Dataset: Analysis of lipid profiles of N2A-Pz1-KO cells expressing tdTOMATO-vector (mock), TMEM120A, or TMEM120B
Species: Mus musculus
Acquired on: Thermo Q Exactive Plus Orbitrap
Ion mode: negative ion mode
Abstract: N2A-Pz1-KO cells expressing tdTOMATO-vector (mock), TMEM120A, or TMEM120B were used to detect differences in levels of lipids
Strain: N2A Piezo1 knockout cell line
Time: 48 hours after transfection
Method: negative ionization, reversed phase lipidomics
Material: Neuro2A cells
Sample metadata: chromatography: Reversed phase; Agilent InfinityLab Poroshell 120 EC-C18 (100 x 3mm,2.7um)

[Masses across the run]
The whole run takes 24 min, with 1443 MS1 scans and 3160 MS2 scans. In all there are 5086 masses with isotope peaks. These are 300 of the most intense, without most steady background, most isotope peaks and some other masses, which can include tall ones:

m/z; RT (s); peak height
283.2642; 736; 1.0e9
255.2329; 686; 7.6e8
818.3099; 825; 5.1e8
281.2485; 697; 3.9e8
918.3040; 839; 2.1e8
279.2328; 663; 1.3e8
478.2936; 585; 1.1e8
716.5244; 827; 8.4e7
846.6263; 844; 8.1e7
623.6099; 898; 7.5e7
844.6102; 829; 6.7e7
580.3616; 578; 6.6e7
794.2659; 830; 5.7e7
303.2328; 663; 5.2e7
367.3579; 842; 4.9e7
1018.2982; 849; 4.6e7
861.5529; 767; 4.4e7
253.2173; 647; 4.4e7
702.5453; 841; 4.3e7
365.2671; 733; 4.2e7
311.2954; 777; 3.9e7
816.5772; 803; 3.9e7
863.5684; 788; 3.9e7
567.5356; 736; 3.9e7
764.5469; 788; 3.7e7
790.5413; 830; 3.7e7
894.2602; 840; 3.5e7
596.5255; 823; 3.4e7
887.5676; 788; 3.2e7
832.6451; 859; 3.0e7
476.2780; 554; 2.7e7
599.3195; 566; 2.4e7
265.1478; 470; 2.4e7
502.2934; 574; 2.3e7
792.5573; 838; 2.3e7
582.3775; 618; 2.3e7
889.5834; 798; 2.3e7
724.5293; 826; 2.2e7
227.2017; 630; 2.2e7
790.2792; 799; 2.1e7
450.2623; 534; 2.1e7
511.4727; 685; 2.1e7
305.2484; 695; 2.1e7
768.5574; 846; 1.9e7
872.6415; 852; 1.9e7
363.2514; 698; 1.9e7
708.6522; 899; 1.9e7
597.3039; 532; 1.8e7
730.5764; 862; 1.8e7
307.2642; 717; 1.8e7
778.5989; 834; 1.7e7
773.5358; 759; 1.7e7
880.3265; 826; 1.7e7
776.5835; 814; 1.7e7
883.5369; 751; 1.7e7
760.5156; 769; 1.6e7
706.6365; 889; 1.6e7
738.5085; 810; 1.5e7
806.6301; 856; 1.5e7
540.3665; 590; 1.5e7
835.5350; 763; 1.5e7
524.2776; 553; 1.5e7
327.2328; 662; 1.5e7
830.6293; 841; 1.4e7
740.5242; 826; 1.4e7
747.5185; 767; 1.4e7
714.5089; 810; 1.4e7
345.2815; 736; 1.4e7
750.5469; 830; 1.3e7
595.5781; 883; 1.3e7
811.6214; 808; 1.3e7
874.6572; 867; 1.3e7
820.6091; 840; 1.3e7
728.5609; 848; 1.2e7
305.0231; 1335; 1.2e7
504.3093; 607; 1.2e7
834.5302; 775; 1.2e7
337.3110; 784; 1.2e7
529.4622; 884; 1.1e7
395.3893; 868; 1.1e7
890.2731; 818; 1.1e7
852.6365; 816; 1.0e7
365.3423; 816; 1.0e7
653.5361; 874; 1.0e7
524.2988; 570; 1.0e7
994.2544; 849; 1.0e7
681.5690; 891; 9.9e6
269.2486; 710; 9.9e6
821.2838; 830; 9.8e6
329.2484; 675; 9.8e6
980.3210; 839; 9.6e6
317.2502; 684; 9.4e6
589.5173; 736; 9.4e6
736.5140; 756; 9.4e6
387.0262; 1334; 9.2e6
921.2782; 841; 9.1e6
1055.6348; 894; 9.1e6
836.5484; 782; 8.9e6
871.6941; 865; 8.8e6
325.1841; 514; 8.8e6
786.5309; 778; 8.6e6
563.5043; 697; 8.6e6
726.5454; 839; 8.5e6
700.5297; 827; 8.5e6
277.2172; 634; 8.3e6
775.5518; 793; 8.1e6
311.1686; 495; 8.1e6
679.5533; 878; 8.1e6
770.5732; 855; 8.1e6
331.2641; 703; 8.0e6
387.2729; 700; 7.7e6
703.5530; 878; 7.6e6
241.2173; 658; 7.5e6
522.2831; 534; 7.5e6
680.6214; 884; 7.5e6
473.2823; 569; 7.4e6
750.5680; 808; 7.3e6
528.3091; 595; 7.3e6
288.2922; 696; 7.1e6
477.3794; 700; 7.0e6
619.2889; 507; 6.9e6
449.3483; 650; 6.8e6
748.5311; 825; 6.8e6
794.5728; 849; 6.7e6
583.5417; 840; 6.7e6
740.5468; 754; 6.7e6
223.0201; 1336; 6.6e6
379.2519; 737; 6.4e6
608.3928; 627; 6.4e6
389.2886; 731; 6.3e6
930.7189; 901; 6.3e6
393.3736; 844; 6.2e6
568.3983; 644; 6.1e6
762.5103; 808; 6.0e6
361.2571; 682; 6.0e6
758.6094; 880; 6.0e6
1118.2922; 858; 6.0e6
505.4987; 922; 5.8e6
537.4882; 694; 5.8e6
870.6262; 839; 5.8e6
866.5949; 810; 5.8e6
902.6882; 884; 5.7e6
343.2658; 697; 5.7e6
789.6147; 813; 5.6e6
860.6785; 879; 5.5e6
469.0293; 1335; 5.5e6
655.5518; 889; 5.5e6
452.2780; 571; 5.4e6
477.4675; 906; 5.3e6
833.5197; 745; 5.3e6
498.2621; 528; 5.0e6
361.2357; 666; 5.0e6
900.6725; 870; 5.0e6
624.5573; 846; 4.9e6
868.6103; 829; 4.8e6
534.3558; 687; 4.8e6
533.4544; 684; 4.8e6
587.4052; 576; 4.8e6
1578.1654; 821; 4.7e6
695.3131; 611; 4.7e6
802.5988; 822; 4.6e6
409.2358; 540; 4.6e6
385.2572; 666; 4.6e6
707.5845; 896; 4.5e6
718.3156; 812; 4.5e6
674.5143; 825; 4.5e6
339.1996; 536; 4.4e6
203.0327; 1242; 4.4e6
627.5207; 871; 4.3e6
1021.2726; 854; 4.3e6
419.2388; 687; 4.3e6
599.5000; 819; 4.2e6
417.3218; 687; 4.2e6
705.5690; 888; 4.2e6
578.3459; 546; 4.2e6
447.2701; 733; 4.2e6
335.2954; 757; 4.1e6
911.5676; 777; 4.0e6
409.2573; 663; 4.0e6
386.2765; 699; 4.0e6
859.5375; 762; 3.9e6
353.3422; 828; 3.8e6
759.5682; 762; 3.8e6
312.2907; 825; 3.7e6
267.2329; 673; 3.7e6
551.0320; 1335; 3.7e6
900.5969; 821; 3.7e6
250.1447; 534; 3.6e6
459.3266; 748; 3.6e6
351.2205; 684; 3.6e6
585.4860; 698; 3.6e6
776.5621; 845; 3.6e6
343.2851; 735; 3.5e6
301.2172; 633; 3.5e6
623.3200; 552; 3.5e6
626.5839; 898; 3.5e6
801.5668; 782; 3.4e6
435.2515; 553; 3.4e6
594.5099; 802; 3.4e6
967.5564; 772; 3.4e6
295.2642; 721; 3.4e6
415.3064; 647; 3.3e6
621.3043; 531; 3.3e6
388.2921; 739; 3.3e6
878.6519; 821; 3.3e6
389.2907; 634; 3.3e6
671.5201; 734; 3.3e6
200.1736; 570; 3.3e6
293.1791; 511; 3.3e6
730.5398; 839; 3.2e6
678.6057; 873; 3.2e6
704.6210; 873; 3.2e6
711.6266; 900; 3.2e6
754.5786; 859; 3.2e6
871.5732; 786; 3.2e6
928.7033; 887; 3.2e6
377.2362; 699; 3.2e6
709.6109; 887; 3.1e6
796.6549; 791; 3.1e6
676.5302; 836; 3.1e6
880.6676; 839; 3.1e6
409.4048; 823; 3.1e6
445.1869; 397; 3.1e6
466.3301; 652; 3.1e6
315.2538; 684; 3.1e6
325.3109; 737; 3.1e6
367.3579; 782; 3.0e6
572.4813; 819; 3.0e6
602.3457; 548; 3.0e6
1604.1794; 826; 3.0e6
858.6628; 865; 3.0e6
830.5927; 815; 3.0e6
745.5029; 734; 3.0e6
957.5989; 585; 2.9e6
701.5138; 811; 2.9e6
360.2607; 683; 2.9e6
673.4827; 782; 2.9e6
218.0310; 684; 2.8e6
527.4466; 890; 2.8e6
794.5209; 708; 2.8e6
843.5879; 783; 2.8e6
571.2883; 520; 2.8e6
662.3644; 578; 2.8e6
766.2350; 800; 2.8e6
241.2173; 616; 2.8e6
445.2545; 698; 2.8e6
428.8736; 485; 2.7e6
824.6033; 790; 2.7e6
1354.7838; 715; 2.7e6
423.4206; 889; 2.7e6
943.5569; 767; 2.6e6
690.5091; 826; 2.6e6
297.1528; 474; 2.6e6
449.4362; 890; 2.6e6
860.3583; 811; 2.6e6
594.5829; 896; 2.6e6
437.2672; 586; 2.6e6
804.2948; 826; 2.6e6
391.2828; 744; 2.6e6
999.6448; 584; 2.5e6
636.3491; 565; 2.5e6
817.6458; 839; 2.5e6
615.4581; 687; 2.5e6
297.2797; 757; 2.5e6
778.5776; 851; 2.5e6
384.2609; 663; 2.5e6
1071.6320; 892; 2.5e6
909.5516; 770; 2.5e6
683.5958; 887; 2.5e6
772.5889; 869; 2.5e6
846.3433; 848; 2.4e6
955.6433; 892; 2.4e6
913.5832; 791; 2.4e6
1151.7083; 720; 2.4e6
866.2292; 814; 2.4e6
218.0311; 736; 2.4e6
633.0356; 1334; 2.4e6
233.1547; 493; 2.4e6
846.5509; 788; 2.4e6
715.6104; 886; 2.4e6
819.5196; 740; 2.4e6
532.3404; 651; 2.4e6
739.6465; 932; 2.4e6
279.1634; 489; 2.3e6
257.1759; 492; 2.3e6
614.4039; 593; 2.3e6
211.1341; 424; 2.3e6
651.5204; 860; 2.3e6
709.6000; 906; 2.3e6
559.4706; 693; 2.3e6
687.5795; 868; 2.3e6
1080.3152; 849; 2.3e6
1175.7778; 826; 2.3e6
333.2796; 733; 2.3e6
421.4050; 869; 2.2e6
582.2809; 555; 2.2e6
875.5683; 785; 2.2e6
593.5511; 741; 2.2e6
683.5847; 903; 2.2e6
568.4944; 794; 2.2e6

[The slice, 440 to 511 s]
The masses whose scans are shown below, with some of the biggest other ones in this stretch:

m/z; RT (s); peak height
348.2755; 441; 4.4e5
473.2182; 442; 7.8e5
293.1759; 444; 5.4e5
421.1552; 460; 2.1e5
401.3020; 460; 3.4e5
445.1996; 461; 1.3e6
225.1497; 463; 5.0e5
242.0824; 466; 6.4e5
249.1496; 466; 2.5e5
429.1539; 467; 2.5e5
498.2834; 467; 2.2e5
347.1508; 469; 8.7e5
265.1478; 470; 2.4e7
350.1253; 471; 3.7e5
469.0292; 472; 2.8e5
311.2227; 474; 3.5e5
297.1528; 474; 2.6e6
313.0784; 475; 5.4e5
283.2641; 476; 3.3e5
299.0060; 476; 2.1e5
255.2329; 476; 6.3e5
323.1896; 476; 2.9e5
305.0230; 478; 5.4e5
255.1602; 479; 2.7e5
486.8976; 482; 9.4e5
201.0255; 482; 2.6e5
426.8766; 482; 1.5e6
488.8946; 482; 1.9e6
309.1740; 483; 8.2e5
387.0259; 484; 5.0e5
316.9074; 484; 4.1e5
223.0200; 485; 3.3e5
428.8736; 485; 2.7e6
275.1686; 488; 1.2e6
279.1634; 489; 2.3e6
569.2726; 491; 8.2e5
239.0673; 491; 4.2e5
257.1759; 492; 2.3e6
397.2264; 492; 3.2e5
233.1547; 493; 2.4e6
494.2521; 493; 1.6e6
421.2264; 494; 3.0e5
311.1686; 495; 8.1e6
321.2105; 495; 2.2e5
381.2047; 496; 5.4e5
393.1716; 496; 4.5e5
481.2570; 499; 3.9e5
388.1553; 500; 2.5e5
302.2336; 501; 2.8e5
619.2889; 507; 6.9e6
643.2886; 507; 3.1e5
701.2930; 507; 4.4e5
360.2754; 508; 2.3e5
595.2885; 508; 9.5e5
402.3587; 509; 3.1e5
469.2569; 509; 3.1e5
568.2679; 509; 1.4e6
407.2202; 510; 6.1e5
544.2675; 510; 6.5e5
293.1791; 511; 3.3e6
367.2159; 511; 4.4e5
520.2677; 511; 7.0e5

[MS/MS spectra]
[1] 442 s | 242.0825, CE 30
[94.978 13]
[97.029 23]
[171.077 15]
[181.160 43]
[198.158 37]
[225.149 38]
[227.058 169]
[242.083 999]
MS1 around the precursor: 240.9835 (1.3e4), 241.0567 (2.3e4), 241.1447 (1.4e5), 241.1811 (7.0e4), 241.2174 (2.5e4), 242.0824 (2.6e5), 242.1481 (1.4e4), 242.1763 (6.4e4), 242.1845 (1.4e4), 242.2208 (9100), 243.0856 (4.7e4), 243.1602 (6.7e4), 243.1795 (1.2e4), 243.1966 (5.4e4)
C14H12NO3-; most likely C14H13NO3 as [M-H]-. No structure assigned. (p = 0.87).
Assigned peaks:
m/z 97.029 C5H5O2- loss of C9H7NO
m/z 227.058 C13H9NO3-•
m/z 242.083 C14H12NO3- precursor

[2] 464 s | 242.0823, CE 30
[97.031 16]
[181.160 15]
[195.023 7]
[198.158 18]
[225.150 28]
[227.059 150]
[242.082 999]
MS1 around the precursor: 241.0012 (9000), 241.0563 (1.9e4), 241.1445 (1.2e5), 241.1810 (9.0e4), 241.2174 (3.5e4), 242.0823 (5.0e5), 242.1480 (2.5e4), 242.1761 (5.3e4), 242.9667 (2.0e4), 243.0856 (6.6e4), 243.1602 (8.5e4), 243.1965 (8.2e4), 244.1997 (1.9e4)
C14H12NO3-; most likely C14H13NO3 as [M-H]-. No structure assigned. (p = 0.88).
Assigned peaks:
m/z 227.059 C13H9NO3-•
m/z 242.082 C14H12NO3- precursor

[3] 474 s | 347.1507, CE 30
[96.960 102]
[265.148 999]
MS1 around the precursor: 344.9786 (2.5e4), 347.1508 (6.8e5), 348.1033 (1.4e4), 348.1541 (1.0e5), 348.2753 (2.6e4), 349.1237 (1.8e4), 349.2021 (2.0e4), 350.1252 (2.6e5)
Best ion formula, uncertain: C17H22F3O4-. Another ion of the same compound would help confirm this. Much of the strong signal is not assigned to this ion.

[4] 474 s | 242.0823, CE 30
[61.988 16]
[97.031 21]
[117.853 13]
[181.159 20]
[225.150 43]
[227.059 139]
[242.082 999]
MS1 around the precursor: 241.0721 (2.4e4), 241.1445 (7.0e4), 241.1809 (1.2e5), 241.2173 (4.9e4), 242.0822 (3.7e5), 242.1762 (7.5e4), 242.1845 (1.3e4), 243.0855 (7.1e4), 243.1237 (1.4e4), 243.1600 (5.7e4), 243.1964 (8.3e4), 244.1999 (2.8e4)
The ion is C14H12NO3-. (p = 0.96).
Assigned peaks:
m/z 227.059 C13H9NO3-•
m/z 242.082 C14H12NO3- precursor

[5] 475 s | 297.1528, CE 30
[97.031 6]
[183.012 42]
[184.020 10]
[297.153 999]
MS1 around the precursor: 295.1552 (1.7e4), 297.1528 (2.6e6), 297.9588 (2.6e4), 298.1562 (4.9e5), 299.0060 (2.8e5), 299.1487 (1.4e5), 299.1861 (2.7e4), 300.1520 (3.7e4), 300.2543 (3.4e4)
Best ion formula, uncertain: C16H25O3S-. (p = 0.53).
Possible structures for C16H26O3S [M-H]- (probability):
4-decan-3-ylbenzenesulfonic acid, CCCCCCCC(CC)c1ccc(S(=O)(=O)O)cc1: 11%
none of these: 89%
Assigned peaks:
m/z 183.012 C8H7O3S- loss of C8H18
m/z 184.020 C8H8O3S-•
m/z 297.153 C16H25O3S- precursor

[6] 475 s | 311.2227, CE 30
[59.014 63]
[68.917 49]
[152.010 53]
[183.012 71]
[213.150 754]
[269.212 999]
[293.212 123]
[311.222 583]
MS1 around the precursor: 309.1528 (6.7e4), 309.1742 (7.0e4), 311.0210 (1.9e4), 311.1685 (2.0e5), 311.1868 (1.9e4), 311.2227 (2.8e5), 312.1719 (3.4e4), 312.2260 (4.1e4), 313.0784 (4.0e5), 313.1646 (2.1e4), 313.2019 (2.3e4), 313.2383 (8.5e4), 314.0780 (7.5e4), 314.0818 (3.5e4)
C18H31O4-; most likely C18H32O4 as [M-H]-. No structure assigned. (p = 0.80).
Assigned peaks:
m/z 59.014 C2H3O2-
m/z 213.150 C12H21O3- loss of C6H10O
m/z 269.212 C16H29O3- loss of C2H2O
m/z 293.212 C18H29O3- loss of H2O
m/z 311.222 C18H31O4- precursor

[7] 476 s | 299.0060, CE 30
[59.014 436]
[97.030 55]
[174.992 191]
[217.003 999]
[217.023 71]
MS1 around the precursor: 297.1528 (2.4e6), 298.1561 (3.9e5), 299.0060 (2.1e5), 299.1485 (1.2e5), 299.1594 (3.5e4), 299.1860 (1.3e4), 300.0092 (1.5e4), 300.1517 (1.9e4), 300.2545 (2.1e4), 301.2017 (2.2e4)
Fragments with one fitting formula: 97.030 C5H5O2-, 59.014 C2H3O2-.

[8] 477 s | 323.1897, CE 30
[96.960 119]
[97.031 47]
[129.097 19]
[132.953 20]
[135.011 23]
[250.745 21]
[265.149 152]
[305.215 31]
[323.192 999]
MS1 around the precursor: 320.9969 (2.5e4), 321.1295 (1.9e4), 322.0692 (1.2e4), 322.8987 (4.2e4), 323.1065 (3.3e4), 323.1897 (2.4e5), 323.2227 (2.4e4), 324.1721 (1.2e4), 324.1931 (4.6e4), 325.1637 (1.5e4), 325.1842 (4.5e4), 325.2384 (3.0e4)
Best ion formula, uncertain: C15H31O5S-. (p = 0.61). Likely class: Organic sulfuric acids and derivatives.
Possible structures for C15H32O5S [M-H]- (probability):
dodecyl 1-hydroxypropyl sulfate, CCCCCCCCCCCCOS(=O)(=O)OC(O)CC: 42%
none of these: 58%
Assigned peaks:
m/z 96.960 HO4S-
m/z 97.031 C5H5O2-
m/z 265.149 C12H25O4S- loss of C3H6O
m/z 323.192 C15H31O5S- precursor

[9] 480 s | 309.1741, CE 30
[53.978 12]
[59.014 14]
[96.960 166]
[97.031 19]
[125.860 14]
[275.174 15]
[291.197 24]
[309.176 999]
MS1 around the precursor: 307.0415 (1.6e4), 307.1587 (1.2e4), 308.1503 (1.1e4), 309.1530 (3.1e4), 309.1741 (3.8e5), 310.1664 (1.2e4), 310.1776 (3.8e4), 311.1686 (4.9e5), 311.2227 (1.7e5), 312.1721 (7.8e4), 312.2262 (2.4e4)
[M-H]- of C14H30O5S; probably C12-ae1s (tentative), CCCCCCCCCCCCOCCOS(=O)(=O)O or a near isomer. (p = 0.76). Likely class: Organic sulfuric acids and derivatives. This scan alone may not settle the call.
Assigned peaks:
m/z 59.014 C2H3O2-
m/z 96.960 HO4S-
m/z 309.176 C14H29O5S- precursor

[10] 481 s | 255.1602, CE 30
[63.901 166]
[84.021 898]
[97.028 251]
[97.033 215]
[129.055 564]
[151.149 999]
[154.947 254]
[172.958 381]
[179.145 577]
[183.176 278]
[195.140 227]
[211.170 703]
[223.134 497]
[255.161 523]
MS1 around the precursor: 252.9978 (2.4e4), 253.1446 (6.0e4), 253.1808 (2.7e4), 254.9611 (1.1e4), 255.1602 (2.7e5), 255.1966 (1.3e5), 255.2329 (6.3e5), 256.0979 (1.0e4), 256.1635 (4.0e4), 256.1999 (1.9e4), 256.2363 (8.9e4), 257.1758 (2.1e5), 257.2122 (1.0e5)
The ion is C14H23O4-. (p = 0.92).
Assigned peaks:
m/z 129.055 C6H9O3- loss of C8H14O
m/z 151.149 C11H19- loss of C3H4O4
m/z 179.145 C12H19O- loss of C2H4O3
m/z 183.176 C12H23O- loss of C2O3
m/z 195.140 C12H19O2- loss of C2H4O2
m/z 211.170 C13H23O2- loss of CO2
m/z 223.134 C13H19O3- loss of CH4O
m/z 255.161 C14H23O4- precursor

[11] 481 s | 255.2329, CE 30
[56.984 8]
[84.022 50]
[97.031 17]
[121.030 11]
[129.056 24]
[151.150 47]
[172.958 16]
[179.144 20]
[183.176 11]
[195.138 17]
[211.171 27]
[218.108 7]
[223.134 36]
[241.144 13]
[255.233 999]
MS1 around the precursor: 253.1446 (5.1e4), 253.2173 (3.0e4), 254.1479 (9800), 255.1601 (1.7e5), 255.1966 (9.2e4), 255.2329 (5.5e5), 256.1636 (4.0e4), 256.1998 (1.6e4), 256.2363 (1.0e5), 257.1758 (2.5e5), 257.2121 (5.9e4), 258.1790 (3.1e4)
C16H31O2-; most likely C16H32O2 as [M-H]-. No structure assigned.

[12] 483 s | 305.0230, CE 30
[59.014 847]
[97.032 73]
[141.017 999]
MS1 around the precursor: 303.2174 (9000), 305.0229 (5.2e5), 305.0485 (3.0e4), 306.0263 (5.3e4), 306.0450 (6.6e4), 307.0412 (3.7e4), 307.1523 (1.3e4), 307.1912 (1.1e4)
Likely salt cluster ion: C8H12O8Na3-. (p = 0.96)

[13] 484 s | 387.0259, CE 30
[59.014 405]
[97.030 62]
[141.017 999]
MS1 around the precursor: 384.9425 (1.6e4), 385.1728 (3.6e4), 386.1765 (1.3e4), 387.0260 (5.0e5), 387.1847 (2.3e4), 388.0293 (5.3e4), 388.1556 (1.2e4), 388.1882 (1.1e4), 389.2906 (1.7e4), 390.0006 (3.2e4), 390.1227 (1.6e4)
Likely salt cluster ion: C10H15O10Na4-. (p = 0.86)

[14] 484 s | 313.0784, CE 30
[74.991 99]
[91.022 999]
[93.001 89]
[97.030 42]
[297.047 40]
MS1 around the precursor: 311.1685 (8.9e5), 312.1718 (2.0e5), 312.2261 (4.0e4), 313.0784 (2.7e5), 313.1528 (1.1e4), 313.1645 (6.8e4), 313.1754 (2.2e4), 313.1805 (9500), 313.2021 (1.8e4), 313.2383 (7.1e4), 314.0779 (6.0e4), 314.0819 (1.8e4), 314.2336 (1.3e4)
Formula candidates: C11H21O6S2-, score 0.74. Top candidate: [M-H]- of C11H22O6S2. Under C11H21O6S2-: assigned product ions: 297.047 C10H17O6S2-, 97.030 C5H5O2-, 93.001 C2H5O2S-, 91.022 C3H7OS-, 74.991 C2H3OS-.

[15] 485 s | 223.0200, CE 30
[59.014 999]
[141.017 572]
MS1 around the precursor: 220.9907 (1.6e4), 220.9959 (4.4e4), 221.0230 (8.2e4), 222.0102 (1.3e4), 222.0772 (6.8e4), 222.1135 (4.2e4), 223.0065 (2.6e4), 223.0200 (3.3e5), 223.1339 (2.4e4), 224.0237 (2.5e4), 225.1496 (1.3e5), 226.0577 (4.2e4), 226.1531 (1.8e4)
Likely salt cluster ion: C6H9O6Na2-. (p = 0.97)

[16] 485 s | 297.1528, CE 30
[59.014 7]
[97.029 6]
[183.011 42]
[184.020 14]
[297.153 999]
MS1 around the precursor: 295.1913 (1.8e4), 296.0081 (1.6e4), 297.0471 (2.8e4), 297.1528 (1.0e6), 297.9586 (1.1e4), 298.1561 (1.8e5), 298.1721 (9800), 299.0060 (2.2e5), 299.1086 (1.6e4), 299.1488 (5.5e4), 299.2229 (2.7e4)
C16H25O3S-; most likely C16H26O3S as [M-H]-. No structure assigned. (p = 0.99). Likely class: Benzene and substituted derivatives.
Possible structures for C16H26O3S [M-H]- (probability):
4-decan-2-ylbenzenesulfonic acid, CCCCCCCCC(C)c1ccc(S(=O)(=O)O)cc1: 5%
4-decan-3-ylbenzenesulfonic acid, CCCCCCCC(CC)c1ccc(S(=O)(=O)O)cc1: 5%
none of these: 90%
Assigned peaks:
m/z 59.014 C2H3O2-
m/z 97.029 C5H5O2-
m/z 183.011 C8H7O3S- loss of C8H18
m/z 184.020 C8H8O3S-•
m/z 297.153 C16H25O3S- precursor

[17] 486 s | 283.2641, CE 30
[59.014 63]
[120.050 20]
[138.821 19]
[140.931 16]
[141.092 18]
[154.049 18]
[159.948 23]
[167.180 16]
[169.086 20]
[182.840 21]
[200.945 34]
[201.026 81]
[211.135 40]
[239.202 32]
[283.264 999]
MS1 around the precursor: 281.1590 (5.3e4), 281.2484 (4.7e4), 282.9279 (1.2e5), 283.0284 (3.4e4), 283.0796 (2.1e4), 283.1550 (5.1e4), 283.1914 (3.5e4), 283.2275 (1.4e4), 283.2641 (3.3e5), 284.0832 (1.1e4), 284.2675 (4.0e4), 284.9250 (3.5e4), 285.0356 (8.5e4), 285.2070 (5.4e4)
Best ion formula, uncertain: C18H35O2-.

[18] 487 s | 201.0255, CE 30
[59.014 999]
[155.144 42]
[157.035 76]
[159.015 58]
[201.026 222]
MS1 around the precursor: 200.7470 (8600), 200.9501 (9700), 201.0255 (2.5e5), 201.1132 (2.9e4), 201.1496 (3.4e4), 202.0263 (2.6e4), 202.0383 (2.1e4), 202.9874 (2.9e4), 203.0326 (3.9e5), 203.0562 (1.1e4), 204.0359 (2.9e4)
Formula candidates: C5H5N4O5-, score 0.14.

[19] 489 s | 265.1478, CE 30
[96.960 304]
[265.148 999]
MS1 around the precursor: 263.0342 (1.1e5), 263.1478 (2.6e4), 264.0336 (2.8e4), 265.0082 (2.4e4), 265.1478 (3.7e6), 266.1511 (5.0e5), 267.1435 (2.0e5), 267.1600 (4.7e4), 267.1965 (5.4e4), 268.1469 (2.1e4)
C12H25O4S-; most likely C12H26O4S as [M-H]-. No structure assigned. (p = 0.72). Likely class: Organic sulfuric acids and derivatives. This scan alone may not settle the call.
Possible structures for C12H26O4S [M-H]- (probability):
Dodecyl sulfate, CCCCCCCCCCCCOS(=O)(=O)O: 26%
dodecan-5-yl hydrogen sulfate, CCCCCCCC(CCCC)OS(=O)(=O)O: 4%
dodecan-4-yl hydrogen sulfate, CCCCCCCCC(CCC)OS(=O)(=O)O: 4%
dodecan-6-yl hydrogen sulfate, CCCCCCC(CCCCC)OS(=O)(=O)O: 3%
none of these: 63%
Assigned peaks:
m/z 96.960 HO4S- loss of C12H24
m/z 265.148 C12H25O4S- precursor

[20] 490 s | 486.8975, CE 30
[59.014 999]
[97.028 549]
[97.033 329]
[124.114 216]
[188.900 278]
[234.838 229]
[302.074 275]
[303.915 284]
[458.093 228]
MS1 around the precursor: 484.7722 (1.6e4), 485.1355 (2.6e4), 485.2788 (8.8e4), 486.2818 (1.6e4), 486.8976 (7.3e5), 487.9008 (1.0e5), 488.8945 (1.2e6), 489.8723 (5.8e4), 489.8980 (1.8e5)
Fragments with one fitting formula: 124.114 C8H14N-, 59.014 C2H3O2-.

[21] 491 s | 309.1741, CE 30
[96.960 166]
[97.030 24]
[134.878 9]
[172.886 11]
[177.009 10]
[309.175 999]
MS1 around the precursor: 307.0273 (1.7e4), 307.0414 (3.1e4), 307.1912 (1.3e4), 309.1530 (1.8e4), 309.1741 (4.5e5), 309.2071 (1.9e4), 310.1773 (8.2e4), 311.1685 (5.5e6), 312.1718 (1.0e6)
[M-H]- of C14H30O5S; probably C12-ae1s (tentative), CCCCCCCCCCCCOCCOS(=O)(=O)O or a near isomer. (p = 0.76). Likely class: Organic sulfuric acids and derivatives. This scan alone may not settle the call.
Assigned peaks:
m/z 96.960 HO4S-
m/z 97.030 C5H5O2-
m/z 309.175 C14H29O5S- precursor

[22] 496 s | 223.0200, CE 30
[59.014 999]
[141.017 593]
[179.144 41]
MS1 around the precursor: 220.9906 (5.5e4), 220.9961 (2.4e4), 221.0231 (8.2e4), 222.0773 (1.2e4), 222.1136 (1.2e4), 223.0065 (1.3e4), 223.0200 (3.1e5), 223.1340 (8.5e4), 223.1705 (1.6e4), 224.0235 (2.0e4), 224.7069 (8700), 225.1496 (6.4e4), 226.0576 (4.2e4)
Likely salt cluster ion: C6H9O6Na2-. (p = 0.97)

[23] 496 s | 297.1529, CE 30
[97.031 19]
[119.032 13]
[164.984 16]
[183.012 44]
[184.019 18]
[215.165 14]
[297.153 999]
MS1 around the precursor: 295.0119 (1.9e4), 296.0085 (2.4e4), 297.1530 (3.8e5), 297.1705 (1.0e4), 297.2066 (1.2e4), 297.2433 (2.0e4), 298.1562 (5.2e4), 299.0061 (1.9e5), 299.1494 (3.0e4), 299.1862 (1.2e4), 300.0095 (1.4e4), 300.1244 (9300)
Best ion formula, uncertain: C14H26NaO3S-. Another ion of the same compound would help confirm this.

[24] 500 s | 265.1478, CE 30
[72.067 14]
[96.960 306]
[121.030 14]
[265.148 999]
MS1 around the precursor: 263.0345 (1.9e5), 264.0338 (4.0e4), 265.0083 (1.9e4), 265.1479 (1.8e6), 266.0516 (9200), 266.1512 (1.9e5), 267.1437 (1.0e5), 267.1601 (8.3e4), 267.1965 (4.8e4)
[M-H]- of C12H26O4S; probably Dodecyl sulfate, CCCCCCCCCCCCOS(=O)(=O)O or a near isomer. (p = 0.74). Likely class: Organic sulfuric acids and derivatives.
Assigned peaks:
m/z 96.960 HO4S- loss of C12H24
m/z 265.148 C12H25O4S- precursor

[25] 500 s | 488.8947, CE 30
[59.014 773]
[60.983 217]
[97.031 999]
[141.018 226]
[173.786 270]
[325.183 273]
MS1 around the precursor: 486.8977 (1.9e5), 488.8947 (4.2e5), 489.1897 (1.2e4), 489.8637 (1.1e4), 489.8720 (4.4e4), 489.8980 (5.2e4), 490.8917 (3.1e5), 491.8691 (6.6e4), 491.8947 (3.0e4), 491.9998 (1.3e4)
Fragments with one fitting formula: 97.031 C5H5O2-, 59.014 C2H3O2-.

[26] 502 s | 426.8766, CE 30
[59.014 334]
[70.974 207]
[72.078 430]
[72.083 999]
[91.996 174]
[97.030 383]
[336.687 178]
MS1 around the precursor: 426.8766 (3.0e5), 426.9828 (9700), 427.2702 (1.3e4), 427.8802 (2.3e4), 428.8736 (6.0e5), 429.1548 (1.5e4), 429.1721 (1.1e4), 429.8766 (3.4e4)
Fragments with one fitting formula: 72.083 C4H10N-, 59.014 C2H3O2-.

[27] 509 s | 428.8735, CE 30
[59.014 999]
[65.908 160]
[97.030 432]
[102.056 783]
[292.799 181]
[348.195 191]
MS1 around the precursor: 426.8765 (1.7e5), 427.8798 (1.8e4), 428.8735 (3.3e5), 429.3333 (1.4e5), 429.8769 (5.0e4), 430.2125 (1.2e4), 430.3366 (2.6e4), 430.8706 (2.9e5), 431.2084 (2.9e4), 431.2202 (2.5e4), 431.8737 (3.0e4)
Fragments with one fitting formula: 102.056 C4H8NO2-, 97.030 C5H5O2-, 59.014 C2H3O2-.

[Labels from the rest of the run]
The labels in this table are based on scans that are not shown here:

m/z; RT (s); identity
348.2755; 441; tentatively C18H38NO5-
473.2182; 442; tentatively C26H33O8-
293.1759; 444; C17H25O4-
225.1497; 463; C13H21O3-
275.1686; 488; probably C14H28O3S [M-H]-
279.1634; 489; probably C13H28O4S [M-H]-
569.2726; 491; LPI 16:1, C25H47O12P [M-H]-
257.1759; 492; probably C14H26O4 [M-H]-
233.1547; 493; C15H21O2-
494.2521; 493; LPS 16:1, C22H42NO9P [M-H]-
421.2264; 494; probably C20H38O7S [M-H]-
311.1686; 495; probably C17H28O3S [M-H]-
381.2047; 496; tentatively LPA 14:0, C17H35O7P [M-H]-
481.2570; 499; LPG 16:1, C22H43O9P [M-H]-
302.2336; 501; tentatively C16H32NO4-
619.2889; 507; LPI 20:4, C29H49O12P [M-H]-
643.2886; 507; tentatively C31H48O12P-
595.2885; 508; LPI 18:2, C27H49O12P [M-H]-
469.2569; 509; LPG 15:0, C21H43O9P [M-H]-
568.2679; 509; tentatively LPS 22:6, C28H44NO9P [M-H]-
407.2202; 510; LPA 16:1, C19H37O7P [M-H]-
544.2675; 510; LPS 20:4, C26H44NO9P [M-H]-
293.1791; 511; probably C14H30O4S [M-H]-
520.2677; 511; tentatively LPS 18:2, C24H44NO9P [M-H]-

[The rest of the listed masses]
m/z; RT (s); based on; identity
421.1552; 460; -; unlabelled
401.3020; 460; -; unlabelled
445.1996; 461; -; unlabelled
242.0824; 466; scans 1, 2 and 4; probably C14H13NO3 [M-H]-
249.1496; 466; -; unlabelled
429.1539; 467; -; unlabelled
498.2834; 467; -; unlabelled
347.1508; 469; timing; probably [M-H+CH3COONa]- of the molecule that gives 265.1478 (likely Dodecyl sulfate or an isomer), usually a lab contaminant
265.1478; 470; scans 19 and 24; likely Dodecyl sulfate or an isomer, C12H26O4S [M-H]-, usually a lab contaminant
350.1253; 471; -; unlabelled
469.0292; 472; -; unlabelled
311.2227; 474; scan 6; probably C18H32O4 [M-H]-
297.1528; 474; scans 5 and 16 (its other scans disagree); probably C16H26O3S [M-H]-
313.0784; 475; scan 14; unlabelled
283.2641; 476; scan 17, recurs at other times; tentatively C18H35O2- (perhaps background, or a peak's tail)
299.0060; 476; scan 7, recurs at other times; unlabelled (perhaps background, or a peak's tail)
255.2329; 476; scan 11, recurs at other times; probably C16H32O2 [M-H]- (perhaps background, or a peak's tail)
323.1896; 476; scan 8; tentatively C15H31O5S-
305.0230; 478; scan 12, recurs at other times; probably a salt cluster ion (perhaps background, or a peak's tail)
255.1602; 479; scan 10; C14H23O4-
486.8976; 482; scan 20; unlabelled
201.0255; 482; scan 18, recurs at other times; unlabelled (perhaps background, or a peak's tail)
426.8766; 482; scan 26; unlabelled
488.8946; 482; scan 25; unlabelled
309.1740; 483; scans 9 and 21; likely C12-ae1s (tentative) or an isomer, C14H30O5S [M-H]-, usually a lab contaminant
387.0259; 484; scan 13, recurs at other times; probably a salt cluster ion (perhaps background, or a peak's tail)
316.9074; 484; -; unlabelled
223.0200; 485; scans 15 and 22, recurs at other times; probably a salt cluster ion (perhaps background, or a peak's tail)
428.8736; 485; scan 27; unlabelled
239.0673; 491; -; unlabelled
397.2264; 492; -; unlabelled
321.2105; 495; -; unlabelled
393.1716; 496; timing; probably [M-H+CH3COONa]- of the molecule that gives 311.1686 (C17H28O3S)
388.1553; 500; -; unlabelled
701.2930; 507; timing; probably [M-H+CH3COONa]- of the molecule that gives 619.2889 (LPI 20:4)
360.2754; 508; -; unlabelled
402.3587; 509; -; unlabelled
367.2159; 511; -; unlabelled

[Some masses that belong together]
- At 470 s, 2 masses probably come from one molecule, likely Dodecyl sulfate or an isomer (C12H26O4S), usually a lab contaminant: 265.1478 [M-H]- and 347.1508 [M-H+CH3COONa]-.
- At 495 s, 2 masses probably come from one molecule, C17H28O3S: 311.1686 [M-H]- and 393.1716 [M-H+CH3COONa]-.
- At 507 s, 2 masses probably come from one molecule, LPI 20:4 (C29H49O12P): 619.2889 [M-H]- and 701.2930 [M-H+CH3COONa]-.